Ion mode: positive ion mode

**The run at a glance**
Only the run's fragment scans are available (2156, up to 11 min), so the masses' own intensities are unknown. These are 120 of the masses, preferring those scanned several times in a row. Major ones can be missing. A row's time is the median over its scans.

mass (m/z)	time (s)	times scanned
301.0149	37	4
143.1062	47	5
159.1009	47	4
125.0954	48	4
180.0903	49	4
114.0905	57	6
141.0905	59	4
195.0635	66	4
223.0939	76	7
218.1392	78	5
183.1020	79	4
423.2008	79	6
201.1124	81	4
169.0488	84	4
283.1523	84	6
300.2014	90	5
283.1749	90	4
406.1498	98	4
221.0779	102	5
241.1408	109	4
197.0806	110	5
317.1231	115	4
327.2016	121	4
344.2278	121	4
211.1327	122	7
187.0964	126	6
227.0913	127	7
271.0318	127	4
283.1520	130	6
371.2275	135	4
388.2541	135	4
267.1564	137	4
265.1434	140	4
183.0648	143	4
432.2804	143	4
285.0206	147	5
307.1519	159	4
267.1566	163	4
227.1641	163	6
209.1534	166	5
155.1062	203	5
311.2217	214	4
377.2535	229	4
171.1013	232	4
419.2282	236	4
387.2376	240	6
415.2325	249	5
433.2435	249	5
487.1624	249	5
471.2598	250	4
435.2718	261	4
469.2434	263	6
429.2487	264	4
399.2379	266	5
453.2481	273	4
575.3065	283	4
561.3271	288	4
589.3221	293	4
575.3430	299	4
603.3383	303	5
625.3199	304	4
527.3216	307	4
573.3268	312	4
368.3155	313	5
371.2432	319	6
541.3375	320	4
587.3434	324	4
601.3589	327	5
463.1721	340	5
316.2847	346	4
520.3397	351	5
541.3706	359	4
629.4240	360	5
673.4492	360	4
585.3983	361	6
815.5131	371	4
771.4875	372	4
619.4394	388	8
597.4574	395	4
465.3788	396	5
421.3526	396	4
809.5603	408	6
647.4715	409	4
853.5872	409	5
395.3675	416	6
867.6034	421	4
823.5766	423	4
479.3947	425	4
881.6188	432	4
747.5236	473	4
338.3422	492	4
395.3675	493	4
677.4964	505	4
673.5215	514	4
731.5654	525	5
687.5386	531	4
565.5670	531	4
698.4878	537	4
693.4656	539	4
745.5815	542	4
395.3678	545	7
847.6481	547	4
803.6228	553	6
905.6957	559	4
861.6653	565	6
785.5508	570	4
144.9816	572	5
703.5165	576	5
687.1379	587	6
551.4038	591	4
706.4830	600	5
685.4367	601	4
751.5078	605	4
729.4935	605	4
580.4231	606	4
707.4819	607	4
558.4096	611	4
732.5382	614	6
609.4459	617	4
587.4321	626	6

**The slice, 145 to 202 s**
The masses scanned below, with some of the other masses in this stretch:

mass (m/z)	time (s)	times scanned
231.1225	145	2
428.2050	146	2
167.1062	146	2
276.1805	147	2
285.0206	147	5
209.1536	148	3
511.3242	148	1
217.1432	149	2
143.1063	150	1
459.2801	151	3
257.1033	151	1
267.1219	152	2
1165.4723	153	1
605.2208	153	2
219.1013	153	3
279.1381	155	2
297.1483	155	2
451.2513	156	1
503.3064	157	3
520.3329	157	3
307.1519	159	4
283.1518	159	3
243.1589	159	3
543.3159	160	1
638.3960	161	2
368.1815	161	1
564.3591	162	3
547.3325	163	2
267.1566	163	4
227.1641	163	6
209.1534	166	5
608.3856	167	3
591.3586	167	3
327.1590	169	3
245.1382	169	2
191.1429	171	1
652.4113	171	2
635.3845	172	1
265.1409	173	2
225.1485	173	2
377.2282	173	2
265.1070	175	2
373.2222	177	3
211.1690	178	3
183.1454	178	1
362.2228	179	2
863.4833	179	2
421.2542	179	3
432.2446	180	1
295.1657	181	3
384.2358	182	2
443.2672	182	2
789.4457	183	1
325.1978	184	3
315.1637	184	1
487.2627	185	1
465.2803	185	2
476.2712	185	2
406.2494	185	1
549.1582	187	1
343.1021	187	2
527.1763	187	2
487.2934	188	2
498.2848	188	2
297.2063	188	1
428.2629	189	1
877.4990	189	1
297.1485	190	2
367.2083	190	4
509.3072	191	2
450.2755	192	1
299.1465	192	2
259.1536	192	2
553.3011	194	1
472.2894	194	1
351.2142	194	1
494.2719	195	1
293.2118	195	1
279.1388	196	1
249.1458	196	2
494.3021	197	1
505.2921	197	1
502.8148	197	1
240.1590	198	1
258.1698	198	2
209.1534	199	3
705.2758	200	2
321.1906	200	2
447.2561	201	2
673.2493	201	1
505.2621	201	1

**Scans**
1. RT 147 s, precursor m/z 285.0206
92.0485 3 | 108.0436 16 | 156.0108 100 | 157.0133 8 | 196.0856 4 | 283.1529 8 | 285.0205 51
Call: Neutral formula C10H9ClN4O2S ([M+H]+); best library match Sulfachloropyridazine, SMILES Nc1ccc(S(=O)(=O)Nc2ccc(Cl)nn2)cc1. Could also be Sulfaclozine (Nc1ccc(S(=O)(=O)Nc2cncc(Cl)n2)cc1). (Benzenoids > Benzene and substituted derivatives).
Fragment ions: 92.0485 C6H6N+ (C4H4ClN3O2S lost) | 108.0436 C6H6NO+ (C4H4ClN3OS lost) | 156.0108 C6H6NO2S+ (C4H4ClN3 lost) | 285.0205 C10H10ClN4O2S+ precursor

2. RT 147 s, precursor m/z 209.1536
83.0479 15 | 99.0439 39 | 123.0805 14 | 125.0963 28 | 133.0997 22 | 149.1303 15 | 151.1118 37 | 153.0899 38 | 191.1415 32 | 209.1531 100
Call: Ion formula C13H21O2+; adduct and structure open.
Fragment ions: 83.0479 C5H7O+ (C8H14O lost) | 99.0439 C5H7O2+ (C8H14 lost) | 123.0805 C8H11O+ (C5H10O lost) | 125.0963 C8H13O+ (C5H8O lost) | 151.1118 C10H15O+ (C3H6O lost) | 153.0899 C9H13O2+ (C4H8 lost) | 191.1415 C13H19O+ (H2O lost) | 209.1531 C13H21O2+ precursor
Ranked candidates for C13H20O2 [M+H]+: CC(=O)C=CC12OC1(C)CCCC2(C)C, p=0.47 | Nectriatone C, CC(=O)C=CC1(C)C(C)CCC(=O)C1C, p=0.05 | C=C(C)C1CCC(C)(O)C1C=CC(C)=O, p=0.03 | something else, p=0.45

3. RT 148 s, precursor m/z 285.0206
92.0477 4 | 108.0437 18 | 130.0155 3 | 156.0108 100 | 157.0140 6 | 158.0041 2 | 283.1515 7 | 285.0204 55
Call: Sulfachloropyridazine, Nc1ccc(S(=O)(=O)Nc2ccc(Cl)nn2)cc1; C10H9ClN4O2S, [M+H]+. No standard was run. Likely class: Benzene and substituted derivatives.
Fragment ions: 108.0437 C6H6NO+ (C4H4ClN3OS lost) | 156.0108 C6H6NO2S+ (*S(=O)(=O)c1ccc(N)cc1) | 285.0204 C10H10ClN4O2S+ precursor
Ranked candidates for C10H9ClN4O2S [M+H]+: Sulfachloropyridazine, Nc1ccc(S(=O)(=O)Nc2ccc(Cl)nn2)cc1, p=0.90 | Sulfaclozine, Nc1ccc(S(=O)(=O)Nc2cncc(Cl)n2)cc1, p=0.04 | something else, p=0.06

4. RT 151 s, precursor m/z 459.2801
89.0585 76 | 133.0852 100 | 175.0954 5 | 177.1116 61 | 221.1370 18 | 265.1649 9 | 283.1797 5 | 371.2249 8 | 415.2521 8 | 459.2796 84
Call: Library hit: decaethylene glycol; C20H42O11; [M+H]+; OCCOCCOCCOCCOCCOCCOCCOCCOCCOCCO. Compound class: Organic oxygen compounds > Organooxygen compounds.
Fragment ions: 89.0585 C4H9O2+ (*CCOCCO) | 133.0852 C6H13O3+ (*CCOCCOCCO) | 175.0954 C8H15O4+ | 177.1116 C8H17O4+ (*CCOCCOCCOCCO) | 221.1370 C10H21O5+ (*CCOCCOCCOCCOCCO) | 265.1649 C12H25O6+ (*CCOCCOCCOCCOCCOCCO) | 371.2249 C16H35O9+ (*OCCOCCOCCOCCOCCOCCOCCOCCO) | 415.2521 C18H39O10+ (C2H4O lost) | 459.2796 C20H43O11+ precursor

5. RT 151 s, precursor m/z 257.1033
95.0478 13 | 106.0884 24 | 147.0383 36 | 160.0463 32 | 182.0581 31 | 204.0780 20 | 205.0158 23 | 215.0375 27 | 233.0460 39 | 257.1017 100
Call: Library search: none. Formula: undetermined.

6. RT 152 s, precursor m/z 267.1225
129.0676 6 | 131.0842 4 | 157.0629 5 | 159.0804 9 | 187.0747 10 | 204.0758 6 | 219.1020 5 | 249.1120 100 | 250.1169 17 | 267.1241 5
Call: Ion C14H19O5+, likely [M+H]+ of C14H18O5; structure open.
Fragment ions: 131.0842 C10H11+ (C4H8O5 lost) | 159.0804 C11H11O+ (C3H8O4 lost) | 187.0747 C12H11O2+ | 249.1120 C14H17O4+ (H2O lost) | 267.1241 C14H19O5+ precursor

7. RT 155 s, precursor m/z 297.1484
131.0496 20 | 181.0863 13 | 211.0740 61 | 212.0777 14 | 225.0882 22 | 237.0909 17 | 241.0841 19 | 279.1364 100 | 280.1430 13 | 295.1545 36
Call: Ion formula C19H21O3+; adduct and structure open.
Fragment ions: 131.0496 C9H7O+ (C10H14O2 lost) | 181.0863 C10H13O3+ (C9H8 lost) | 211.0740 C14H11O2+ (C5H10O lost) | 237.0909 C16H13O2+ (C3H8O lost) | 241.0841 C15H13O3+ (C4H8 lost) | 279.1364 C19H19O2+ (H2O lost)
Ranked candidates for C19H20O3 [M+H]+: Cryptotanshinone, CC1COC2=C1C(=O)C(=O)c1c2ccc2c1CCCC2(C)C, p=0.26 | acerogenin E, O=C1CCCCc2ccc(O)c(c2)-c2cc(ccc2O)CC1, p=0.04 | something else, p=0.70

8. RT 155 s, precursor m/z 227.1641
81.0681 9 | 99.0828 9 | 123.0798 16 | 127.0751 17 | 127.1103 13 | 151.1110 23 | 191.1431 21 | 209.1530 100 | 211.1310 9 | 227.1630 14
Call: Ion C13H23O3+, likely [M+H]+ of C13H22O3; structure open.
Fragment ions: 123.0798 C8H11O+ (C5H12O2 lost) | 127.0751 C7H11O2+ (C6H12O lost) | 151.1110 C10H15O+ (C3H8O2 lost) | 191.1431 C13H19O+ (2 H2O lost) | 209.1530 C13H21O2+ (H2O lost) | 227.1630 C13H23O3+ precursor

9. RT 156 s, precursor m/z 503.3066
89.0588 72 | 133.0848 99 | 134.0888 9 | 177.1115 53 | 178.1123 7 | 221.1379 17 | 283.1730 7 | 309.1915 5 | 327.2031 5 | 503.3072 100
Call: [M+H]+ of C22H46O12. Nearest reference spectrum undecaethylene glycol, O(CCOCCO)CCOCCOCCOCCOCCOCCOCCOCCOCCO; the fit is partial, so an isomer is as likely. Class: Organooxygen compounds.
Fragment ions: 89.0588 C4H9O2+ | 133.0848 C6H13O3+ | 177.1115 C8H17O4+ | 221.1379 C10H21O5+ | 283.1730 C12H27O7+ | 503.3072 C22H47O12+ precursor

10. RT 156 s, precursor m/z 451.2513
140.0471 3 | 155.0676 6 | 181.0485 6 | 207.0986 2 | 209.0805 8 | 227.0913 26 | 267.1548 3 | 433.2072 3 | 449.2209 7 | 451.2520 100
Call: Ion formula C19H40NaO10+; adduct and structure open. This ion alone may not settle the call.
Fragment ions: 140.0471 C7H8O3+• | 155.0676 C6H12NaO3+ | 181.0485 C9H9O4+ | 209.0805 C11H13O4+ | 227.0913 C11H15O5+ | 451.2520 C19H40NaO10+ precursor

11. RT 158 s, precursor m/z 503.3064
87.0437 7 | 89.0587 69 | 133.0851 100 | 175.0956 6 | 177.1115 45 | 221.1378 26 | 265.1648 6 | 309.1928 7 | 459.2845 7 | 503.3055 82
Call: Tentative: undecaethylene glycol (C22H46O12, [M+H]+), OCCOCCOCCOCCOCCOCCOCCOCCOCCOCCOCCO, or a close isomer. Class: Organic oxygen compounds / Organooxygen compounds.
Fragment ions: 87.0437 C4H7O2+ | 89.0587 C4H9O2+ | 133.0851 C6H13O3+ | 175.0956 C8H15O4+ | 177.1115 C8H17O4+ | 221.1378 C10H21O5+ | 265.1648 C12H25O6+ | 503.3055 C22H47O12+ precursor

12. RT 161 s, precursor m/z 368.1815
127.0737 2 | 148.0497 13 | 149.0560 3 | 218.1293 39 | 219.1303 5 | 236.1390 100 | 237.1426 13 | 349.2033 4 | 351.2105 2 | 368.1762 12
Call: Ion C17H26N3O6+, likely [M+H]+ of C17H25N3O6; structure open. Likely class: Pyrimidine nucleosides.
Fragment ions: 148.0497 C7H6N3O+ | 218.1293 C14H18O2+• | 236.1390 C12H18N3O2+ (C5H8O4 lost) | 368.1762 C17H26N3O6+ precursor
Ranked candidates for C17H25N3O6 [M+H]+: CCCCCC(O)c1cnc2ccn(C3OC(CO)C(O)C3O)c(=O)n12 (in silico), p=0.15 | something else, p=0.85

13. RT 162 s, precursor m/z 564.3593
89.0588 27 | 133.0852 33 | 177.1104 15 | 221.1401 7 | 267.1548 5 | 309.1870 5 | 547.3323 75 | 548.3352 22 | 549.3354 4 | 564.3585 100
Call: [M+NH4]+ of C24H50O13. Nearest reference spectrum dodecaethylene glycol, OCCOCCOCCOCCOCCOCCOCCOCCOCCOCCOCCOCCO; the fit is partial, so an isomer is as likely. Belongs to Organic oxygen compounds > Organooxygen compounds.
Fragment ions: 89.0588 C4H9O2+ | 133.0852 C6H13O3+ | 547.3323 C24H51O13+ (NH3 lost) | 564.3585 C24H54NO13+ precursor

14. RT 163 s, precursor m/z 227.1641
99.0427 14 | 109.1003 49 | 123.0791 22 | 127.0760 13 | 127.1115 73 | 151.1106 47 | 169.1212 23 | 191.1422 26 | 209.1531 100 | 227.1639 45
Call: Ion C13H23O3+, likely [M+H]+ of C13H22O3; structure open.
Fragment ions: 109.1003 C8H13+ (C5H10O3 lost) | 123.0791 C8H11O+ (C5H12O2 lost) | 127.1115 C8H15O+ (C5H8O2 lost) | 151.1106 C10H15O+ (C3H8O2 lost) | 169.1212 C10H17O2+ (C3H6O lost) | 191.1422 C13H19O+ (2 H2O lost) | 209.1531 C13H21O2+ (H2O lost) | 227.1639 C13H23O3+ precursor
Ranked candidates for C13H22O3 [M+H]+: 6,6-dimethyl-2,5,10-undecanetrione, CC(=O)CCCC(C)(C)C(=O)CCC(C)=O, p=0.19 | something else, p=0.81

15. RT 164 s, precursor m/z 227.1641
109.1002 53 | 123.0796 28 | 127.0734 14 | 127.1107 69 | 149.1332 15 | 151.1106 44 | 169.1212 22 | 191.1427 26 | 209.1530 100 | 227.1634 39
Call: Ion C13H23O3+, likely [M+H]+ of C13H22O3; structure open.
Fragment ions: 109.1002 C8H13+ (C5H10O3 lost) | 123.0796 C8H11O+ (C5H12O2 lost) | 127.1107 C8H15O+ (C5H8O2 lost) | 151.1106 C10H15O+ (C3H8O2 lost) | 169.1212 C10H17O2+ (C3H6O lost) | 191.1427 C13H19O+ (2 H2O lost) | 209.1530 C13H21O2+ (H2O lost) | 227.1634 C13H23O3+ precursor
Ranked candidates for C13H22O3 [M+H]+: 6,6-dimethyl-2,5,10-undecanetrione, CC(=O)CCCC(C)(C)C(=O)CCC(C)=O, p=0.19 | something else, p=0.81

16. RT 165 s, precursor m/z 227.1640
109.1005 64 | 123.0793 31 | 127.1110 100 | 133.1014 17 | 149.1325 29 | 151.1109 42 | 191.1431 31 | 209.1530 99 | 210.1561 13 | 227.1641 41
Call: Ion C13H23O3+, likely [M+H]+ of C13H22O3; structure open.
Fragment ions: 109.1005 C8H13+ (C5H10O3 lost) | 123.0793 C8H11O+ (C5H12O2 lost) | 127.1110 C8H15O+ (C5H8O2 lost) | 133.1014 C10H13+ | 149.1325 C11H17+ (C2H6O3 lost) | 151.1109 C10H15O+ (C3H8O2 lost) | 191.1431 C13H19O+ (2 H2O lost) | 209.1530 C13H21O2+ (H2O lost) | 227.1641 C13H23O3+ precursor
Ranked candidates for C13H22O3 [M+H]+: 6,6-dimethyl-2,5,10-undecanetrione, CC(=O)CCCC(C)(C)C(=O)CCC(C)=O, p=0.19 | something else, p=0.81

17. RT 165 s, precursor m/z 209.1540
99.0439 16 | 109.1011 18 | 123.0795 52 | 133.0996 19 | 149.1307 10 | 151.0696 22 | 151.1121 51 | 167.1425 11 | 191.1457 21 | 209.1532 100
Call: Elutes with scan 8, and together they fit one molecule, C13H22O3, as [M+H]+ there and [M+H-H2O]+ here. So this ion is probably C13H21O2+.
Fragment ions: 99.0439 C5H7O2+ (C8H14 lost) | 109.1011 C8H13+ (C5H8O2 lost) | 123.0795 C8H11O+ (C5H10O lost) | 151.1121 C10H15O+ (C3H6O lost) | 167.1425 C11H19O+ (C2H2O lost) | 209.1532 C13H21O2+ precursor
Ranked candidates for C13H20O2 [M+H]+: CC(=O)C=CC12OC1(C)CCCC2(C)C, p=0.33 | hydroxy-beta-ionone, CC(=O)C=CC1=C(C)CC(O)CC1(C)C, p=0.05 | Nectriatone C, CC(=O)C=CC1(C)C(C)CCC(=O)C1C, p=0.04 | something else, p=0.58

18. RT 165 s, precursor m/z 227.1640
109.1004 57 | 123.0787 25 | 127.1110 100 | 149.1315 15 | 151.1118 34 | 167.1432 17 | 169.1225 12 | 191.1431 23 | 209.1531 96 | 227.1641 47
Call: Ion C13H23O3+, likely [M+H]+ of C13H22O3; structure open.
Fragment ions: 109.1004 C8H13+ (C5H10O3 lost) | 127.1110 C8H15O+ (C5H8O2 lost) | 149.1315 C11H17+ (C2H6O3 lost) | 151.1118 C10H15O+ (C3H8O2 lost) | 167.1432 C11H19O+ (C2H4O2 lost) | 169.1225 C10H17O2+ (C3H6O lost) | 191.1431 C13H19O+ (2 H2O lost) | 209.1531 C13H21O2+ (H2O lost) | 227.1641 C13H23O3+ precursor
Ranked candidates for C13H22O3 [M+H]+: 6,6-dimethyl-2,5,10-undecanetrione, CC(=O)CCCC(C)(C)C(=O)CCC(C)=O, p=0.19 | something else, p=0.81

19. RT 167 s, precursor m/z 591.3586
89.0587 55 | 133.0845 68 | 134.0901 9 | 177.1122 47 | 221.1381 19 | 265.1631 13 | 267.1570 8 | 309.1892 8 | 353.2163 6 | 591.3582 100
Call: HO-PEG13-OH, OCCOCCOCCOCCOCCOCCOCCOCCOCCOCCOCCOCCOCCO; C26H54O14, [M+H]+. No standard was run. Likely class: Organooxygen compounds.
Fragment ions: 89.0587 C4H9O2+ (*CCOCCO) | 133.0845 C6H13O3+ (*CCOCCOCCO) | 177.1122 C8H17O4+ (*CCOCCOCCOCCO) | 221.1381 C10H21O5+ (*CCOCCOCCOCCOCCO) | 265.1631 C12H25O6+ (*CCOCCOCCOCCOCCOCCO) | 309.1892 C14H29O7+ (*CCOCCOCCOCCOCCOCCOCCO) | 353.2163 C16H33O8+ (*CCOCCOCCOCCOCCOCCOCCOCCO) | 591.3582 C26H55O14+ precursor
Ranked candidates for C26H54O14 [M+H]+: HO-PEG13-OH, OCCOCCOCCOCCOCCOCCOCCOCCOCCOCCOCCOCCOCCO, p=0.91 | something else, p=0.09

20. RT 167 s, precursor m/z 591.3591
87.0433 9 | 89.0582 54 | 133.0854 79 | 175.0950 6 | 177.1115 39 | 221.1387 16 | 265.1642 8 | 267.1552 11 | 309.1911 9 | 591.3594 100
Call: HO-PEG13-OH, OCCOCCOCCOCCOCCOCCOCCOCCOCCOCCOCCOCCOCCO; C26H54O14, [M+H]+. No standard was run. Likely class: Organooxygen compounds.
Fragment ions: 87.0433 C4H7O2+ | 133.0854 C6H13O3+ (*CCOCCOCCO) | 175.0950 C8H15O4+ | 177.1115 C8H17O4+ (*CCOCCOCCOCCO) | 265.1642 C12H25O6+ (*CCOCCOCCOCCOCCOCCO) | 309.1911 C14H29O7+ (*CCOCCOCCOCCOCCOCCOCCO) | 591.3594 C26H55O14+ precursor
Ranked candidates for C26H54O14 [M+H]+: HO-PEG13-OH, OCCOCCOCCOCCOCCOCCOCCOCCOCCOCCOCCOCCOCCO, p=0.91 | something else, p=0.09

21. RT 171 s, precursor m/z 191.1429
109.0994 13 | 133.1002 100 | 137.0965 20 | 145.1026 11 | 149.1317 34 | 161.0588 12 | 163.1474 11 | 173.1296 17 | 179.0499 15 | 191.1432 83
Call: Ion formula C13H19O+; adduct and structure open.
Fragment ions: 133.1002 C10H13+ (C3H6O lost) | 137.0965 C9H13O+ (C4H6 lost) | 149.1317 C11H17+ (C2H2O lost) | 163.1474 C12H19+ (CO lost) | 191.1432 C13H19O+ precursor
Ranked candidates for C13H18O [M+H]+: 4-(2,6,6-trimethylcyclohexa-2,4-dien-1-yl)but-3-en-2-one, CC(=O)C=CC1C(C)=CC=CC1(C)C, p=0.05 | 4-(2,4,4-trimethylcyclohexa-1,5-dien-1-yl)but-3-en-2-one, CC(=O)C=CC1=C(C)CC(C)(C)C=C1, p=0.04 | 4-(2,6,6-Trimethylcyclohexa-1,3-dienyl)but-3-en-2-one, CC(=O)C=CC1=C(C)C=CCC1(C)C, p=0.03 | something else, p=0.88

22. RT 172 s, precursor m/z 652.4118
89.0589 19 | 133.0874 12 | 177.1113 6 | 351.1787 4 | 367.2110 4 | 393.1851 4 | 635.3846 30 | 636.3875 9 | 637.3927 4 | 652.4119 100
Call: Ion formula C28H62NO15+; adduct and structure open. Likely class: Organooxygen compounds.
Fragment ions: 89.0589 C4H9O2+ | 177.1113 C8H17O4+ | 351.1787 C19H27O6+ | 635.3846 C28H59O15+ (NH3 lost) | 652.4119 C28H62NO15+ precursor

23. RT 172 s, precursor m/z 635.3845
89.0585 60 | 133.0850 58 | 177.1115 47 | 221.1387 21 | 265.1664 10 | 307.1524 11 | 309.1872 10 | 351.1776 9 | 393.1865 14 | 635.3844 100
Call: Likely HO-PEG14-OH, OCCOCCOCCOCCOCCOCCOCCOCCOCCOCCOCCOCCOCCOCCO (C28H58O15, [M+H]+). Likely class: Organooxygen compounds. This scan alone may not settle the call.
Fragment ions: 89.0585 C4H9O2+ (*CCOCCO) | 133.0850 C6H13O3+ (*CCOCCOCCO) | 177.1115 C8H17O4+ (*CCOCCOCCOCCO) | 307.1524 C17H23O5+ | 635.3844 C28H59O15+ precursor
Ranked candidates for C28H58O15 [M+H]+: HO-PEG14-OH, OCCOCCOCCOCCOCCOCCOCCOCCOCCOCCOCCOCCOCCOCCO, p=0.78 | COC(COCCO)COCC(COCC(COCC(COCC(COCC(COCCO)OC)OC)OC)OC)OC, p=0.04 | something else, p=0.18

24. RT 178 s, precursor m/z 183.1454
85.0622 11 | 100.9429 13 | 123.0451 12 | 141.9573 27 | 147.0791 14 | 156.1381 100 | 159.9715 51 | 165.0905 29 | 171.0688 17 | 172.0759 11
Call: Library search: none. Formula: undetermined.

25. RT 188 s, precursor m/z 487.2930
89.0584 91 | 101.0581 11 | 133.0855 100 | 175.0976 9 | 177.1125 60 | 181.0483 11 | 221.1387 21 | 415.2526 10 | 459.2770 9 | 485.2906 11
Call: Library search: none. Formula: undetermined. Small ions: 133.0855 C6H13O3+. Often a marker: 133.0855 (polyethylene glycol unit); isomers are possible.

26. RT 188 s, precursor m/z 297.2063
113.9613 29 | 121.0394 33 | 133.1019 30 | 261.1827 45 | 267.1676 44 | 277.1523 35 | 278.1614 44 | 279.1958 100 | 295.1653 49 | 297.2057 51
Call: Best ion formula, uncertain: C17H29O4+. Much of the strong signal is not assigned to this ion.

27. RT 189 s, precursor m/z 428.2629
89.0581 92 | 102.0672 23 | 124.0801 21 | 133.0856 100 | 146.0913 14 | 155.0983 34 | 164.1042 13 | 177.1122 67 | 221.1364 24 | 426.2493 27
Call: Best ion formula, uncertain: C22H38NO7+. This scan alone may not settle the call.

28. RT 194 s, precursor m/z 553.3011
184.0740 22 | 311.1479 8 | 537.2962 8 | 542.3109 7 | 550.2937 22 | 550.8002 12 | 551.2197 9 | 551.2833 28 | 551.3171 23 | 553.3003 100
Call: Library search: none. Formula: undetermined.

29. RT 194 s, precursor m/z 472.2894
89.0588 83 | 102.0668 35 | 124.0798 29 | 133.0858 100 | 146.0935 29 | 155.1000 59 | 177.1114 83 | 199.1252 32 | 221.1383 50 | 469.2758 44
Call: Best ion formula, uncertain: C24H42NO8+. This scan alone may not settle the call.
Fragment ions: 89.0588 C4H9O2+ | 133.0858 C6H13O3+ | 177.1114 C8H17O4+ | 221.1383 C10H21O5+

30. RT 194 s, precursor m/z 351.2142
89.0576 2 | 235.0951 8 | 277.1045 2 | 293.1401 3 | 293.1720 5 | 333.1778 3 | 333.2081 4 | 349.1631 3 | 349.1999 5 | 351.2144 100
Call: Best ion formula, uncertain: C18H32NaO5+. The call may need more than this one scan.

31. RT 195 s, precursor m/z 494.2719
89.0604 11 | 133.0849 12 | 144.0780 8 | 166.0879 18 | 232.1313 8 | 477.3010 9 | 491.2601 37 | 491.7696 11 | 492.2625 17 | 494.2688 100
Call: Best ion formula, uncertain: C24H41NNaO8+. This ion alone may not settle the call.

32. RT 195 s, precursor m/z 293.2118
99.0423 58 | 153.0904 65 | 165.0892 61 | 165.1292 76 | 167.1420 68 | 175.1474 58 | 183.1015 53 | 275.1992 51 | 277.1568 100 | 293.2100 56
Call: Best ion formula, uncertain: C18H29O3+. Much of the strong signal is not assigned to this ion.

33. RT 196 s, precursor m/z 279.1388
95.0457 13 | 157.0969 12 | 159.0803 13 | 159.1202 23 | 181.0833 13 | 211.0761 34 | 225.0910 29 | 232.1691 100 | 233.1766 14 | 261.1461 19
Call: Best ion formula, uncertain: C19H19O2+. This scan alone may not settle the call.

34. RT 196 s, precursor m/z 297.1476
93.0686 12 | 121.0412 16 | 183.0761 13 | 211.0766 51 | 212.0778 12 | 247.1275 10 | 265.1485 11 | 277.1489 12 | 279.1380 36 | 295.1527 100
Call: Best ion formula, uncertain: C19H21O3+. This scan alone may not settle the call. Much of the strong signal is not assigned to this ion.

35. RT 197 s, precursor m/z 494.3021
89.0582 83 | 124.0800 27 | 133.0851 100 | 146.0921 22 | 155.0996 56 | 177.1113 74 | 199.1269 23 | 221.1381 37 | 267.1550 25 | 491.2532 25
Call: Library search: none. Formula: undetermined. Small ions: 146.0921 C5H12N3O2+.

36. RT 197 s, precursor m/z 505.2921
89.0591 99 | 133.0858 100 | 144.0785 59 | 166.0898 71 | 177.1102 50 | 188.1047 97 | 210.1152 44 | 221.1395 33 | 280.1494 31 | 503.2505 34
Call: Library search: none. Formula: undetermined. Small ions: 133.0858 C6H13O3+, 89.0591 C4H9O2+. Often a marker: 133.0858 (polyethylene glycol unit), 89.0591 (polyethylene glycol unit); isomers are possible.

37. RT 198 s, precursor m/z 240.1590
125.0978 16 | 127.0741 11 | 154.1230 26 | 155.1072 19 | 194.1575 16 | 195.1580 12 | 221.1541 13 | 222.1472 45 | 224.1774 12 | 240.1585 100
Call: Ion C13H22NO3+, likely [M+H]+ of C13H21NO3; structure open.

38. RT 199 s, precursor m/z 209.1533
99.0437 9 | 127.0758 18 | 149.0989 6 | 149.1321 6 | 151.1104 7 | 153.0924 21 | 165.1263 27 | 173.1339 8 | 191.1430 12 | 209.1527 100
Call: Ion C13H21O2+, likely [M+H]+ of C13H20O2; structure open.
Fragment ions: 99.0437 C5H7O2+ (C8H14 lost) | 127.0758 C7H11O2+ (C6H10 lost) | 149.1321 C11H17+ (C2H4O2 lost) | 151.1104 C10H15O+ (C3H6O lost) | 165.1263 C11H17O+ (C2H4O lost) | 191.1430 C13H19O+ (H2O lost) | 209.1527 C13H21O2+ precursor

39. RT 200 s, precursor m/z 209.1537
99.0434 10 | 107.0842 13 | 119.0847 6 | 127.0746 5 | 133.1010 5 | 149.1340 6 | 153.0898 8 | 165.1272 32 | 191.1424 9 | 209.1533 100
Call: Ion formula C13H21O2+; adduct and structure open.
Fragment ions: 99.0434 C5H7O2+ (C8H14 lost) | 119.0847 C9H11+ (C4H10O2 lost) | 127.0746 C7H11O2+ (C6H10 lost) | 133.1010 C10H13+ (C3H8O2 lost) | 153.0898 C9H13O2+ (C4H8 lost) | 165.1272 C11H17O+ (C2H4O lost) | 191.1424 C13H19O+ (H2O lost) | 209.1533 C13H21O2+ precursor
Ranked candidates for C13H20O2 [M+H]+: CC(=O)C=CC12OC1(C)CCCC2(C)C, p=0.33 | CC1CC=C2C(C)(C)CC(=O)CC2(C)O1, p=0.09 | CC1CC2OC23C(C)(C)CC=CC3(C)O1, p=0.04 | something else, p=0.54

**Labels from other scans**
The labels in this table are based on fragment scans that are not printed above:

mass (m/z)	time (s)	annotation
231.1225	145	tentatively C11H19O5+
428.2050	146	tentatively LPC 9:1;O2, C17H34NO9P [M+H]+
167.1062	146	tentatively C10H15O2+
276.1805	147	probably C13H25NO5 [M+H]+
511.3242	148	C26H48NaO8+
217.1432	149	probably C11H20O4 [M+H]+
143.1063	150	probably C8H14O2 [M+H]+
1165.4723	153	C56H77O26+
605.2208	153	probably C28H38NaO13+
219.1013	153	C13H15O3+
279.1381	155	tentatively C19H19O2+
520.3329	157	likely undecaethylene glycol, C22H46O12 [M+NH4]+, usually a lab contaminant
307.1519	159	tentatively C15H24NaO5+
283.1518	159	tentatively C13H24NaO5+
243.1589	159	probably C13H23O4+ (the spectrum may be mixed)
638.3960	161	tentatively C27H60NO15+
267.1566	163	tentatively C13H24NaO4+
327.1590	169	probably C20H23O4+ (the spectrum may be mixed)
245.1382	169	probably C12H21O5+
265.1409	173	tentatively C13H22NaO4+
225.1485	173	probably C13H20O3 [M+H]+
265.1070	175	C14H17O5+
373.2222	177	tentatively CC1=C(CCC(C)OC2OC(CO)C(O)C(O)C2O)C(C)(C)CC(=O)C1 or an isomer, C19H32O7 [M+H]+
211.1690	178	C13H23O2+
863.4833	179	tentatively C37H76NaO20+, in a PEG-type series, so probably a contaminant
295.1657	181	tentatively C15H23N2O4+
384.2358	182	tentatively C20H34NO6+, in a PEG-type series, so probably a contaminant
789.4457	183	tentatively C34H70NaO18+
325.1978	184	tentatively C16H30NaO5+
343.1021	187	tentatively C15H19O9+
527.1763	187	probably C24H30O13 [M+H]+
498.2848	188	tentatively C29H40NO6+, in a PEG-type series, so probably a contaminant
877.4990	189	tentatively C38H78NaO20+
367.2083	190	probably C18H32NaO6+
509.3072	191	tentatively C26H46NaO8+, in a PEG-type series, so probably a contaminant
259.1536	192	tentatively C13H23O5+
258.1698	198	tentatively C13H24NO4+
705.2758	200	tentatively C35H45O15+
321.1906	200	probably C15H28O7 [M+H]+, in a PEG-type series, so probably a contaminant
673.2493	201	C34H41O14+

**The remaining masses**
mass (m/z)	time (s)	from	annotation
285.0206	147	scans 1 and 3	putatively Sulfachloropyridazine or an isomer, C10H9ClN4O2S [M+H]+, often an added standard
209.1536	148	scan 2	C13H21O2+
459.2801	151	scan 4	putatively decaethylene glycol, C20H42O11 [M+H]+, usually a lab contaminant
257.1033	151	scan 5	unlabelled
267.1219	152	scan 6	probably C14H18O5 [M+H]+
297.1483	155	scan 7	C19H21O3+
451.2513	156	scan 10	probably C19H40NaO10+
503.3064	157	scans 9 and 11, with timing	probably [M+H]+ of the molecule that gives 520.3329 (likely undecaethylene glycol), usually a lab contaminant
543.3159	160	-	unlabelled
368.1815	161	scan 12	probably C17H25N3O6 [M+H]+
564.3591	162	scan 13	tentatively dodecaethylene glycol or an isomer, C24H50O13 [M+NH4]+, usually a lab contaminant
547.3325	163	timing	probably [M+H]+ of the molecule that gives 564.3591 (tentatively dodecaethylene glycol or an isomer), usually a lab contaminant
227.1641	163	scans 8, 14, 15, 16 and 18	probably C13H22O3 [M+H]+
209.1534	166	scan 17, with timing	probably [M+H-H2O]+ of the molecule that gives 227.1641 (C13H22O3)
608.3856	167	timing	probably [M+NH4]+ of the molecule that gives 591.3586 (HO-PEG13-OH), usually a lab contaminant
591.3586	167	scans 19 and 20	HO-PEG13-OH, C26H54O14 [M+H]+, usually a lab contaminant
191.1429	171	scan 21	C13H19O+
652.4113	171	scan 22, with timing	probably [M+NH4]+ of the molecule that gives 635.3845 (likely HO-PEG14-OH), usually a lab contaminant
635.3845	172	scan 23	likely HO-PEG14-OH, C28H58O15 [M+H]+, usually a lab contaminant
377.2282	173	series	likely an ethoxylated polymer, in a series 44.026 Da apart in neutral mass
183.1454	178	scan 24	unlabelled
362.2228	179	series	likely an ethoxylated polymer, in a series 44.026 Da apart in neutral mass
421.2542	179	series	likely an ethoxylated polymer, in a series 44.026 Da apart in neutral mass
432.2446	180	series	likely an ethoxylated polymer, in a series 44.026 Da apart in neutral mass
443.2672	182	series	likely an ethoxylated polymer, in a series 44.026 Da apart in neutral mass
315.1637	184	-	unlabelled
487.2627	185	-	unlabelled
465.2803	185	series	likely an ethoxylated polymer, in a series 44.026 Da apart in neutral mass
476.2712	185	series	likely an ethoxylated polymer, in a series 44.026 Da apart in neutral mass
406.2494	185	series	likely an ethoxylated polymer, in a series 44.026 Da apart in neutral mass
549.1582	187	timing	probably [M+Na]+ of the molecule that gives 527.1763 (C24H30O13)
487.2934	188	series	likely an ethoxylated polymer, in a series 44.026 Da apart in neutral mass
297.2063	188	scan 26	tentatively C17H29O4+ (the spectrum may be mixed)
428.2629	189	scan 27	tentatively C22H38NO7+, in a PEG-type series, so probably a contaminant
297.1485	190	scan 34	tentatively C19H21O3+ (the spectrum may be mixed)
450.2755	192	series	likely an ethoxylated polymer, in a series 44.026 Da apart in neutral mass
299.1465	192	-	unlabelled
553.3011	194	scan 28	unlabelled
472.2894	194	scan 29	tentatively C24H42NO8+, in a PEG-type series, so probably a contaminant
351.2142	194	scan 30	tentatively C18H32NaO5+
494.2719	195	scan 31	tentatively C24H41NNaO8+
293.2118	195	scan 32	tentatively C18H29O3+ (the spectrum may be mixed)
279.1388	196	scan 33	tentatively C19H19O2+
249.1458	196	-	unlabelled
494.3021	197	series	likely an ethoxylated polymer, in a series 44.026 Da apart in neutral mass
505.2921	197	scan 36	unlabelled
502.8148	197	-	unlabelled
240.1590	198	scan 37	probably C13H21NO3 [M+H]+
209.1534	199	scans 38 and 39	probably C13H20O2 [M+H]+
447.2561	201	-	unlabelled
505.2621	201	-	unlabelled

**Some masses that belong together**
- At 157 s, 2 masses probably come from one molecule, likely undecaethylene glycol (C22H46O12), usually a lab contaminant: 520.3329 [M+NH4]+ and 503.3064 [M+H]+.
- At 162 s, 2 masses probably come from one molecule, tentatively dodecaethylene glycol or an isomer (C24H50O13), usually a lab contaminant: 564.3591 [M+NH4]+ and 547.3325 [M+H]+.
- At 163 s, 2 masses probably come from one molecule, C13H22O3: 227.1641 [M+H]+ and 209.1534 [M+H-H2O]+.
- At 167 s, 2 masses probably come from one molecule, HO-PEG13-OH (C26H54O14), usually a lab contaminant: 591.3586 [M+H]+ and 608.3856 [M+NH4]+.
- At 172 s, 2 masses probably come from one molecule, likely HO-PEG14-OH (C28H58O15), usually a lab contaminant: 635.3845 [M+H]+ and 652.4113 [M+NH4]+.
- At 187 s, 2 masses probably come from one molecule, C24H30O13: 527.1763 [M+H]+ and 549.1582 [M+Na]+.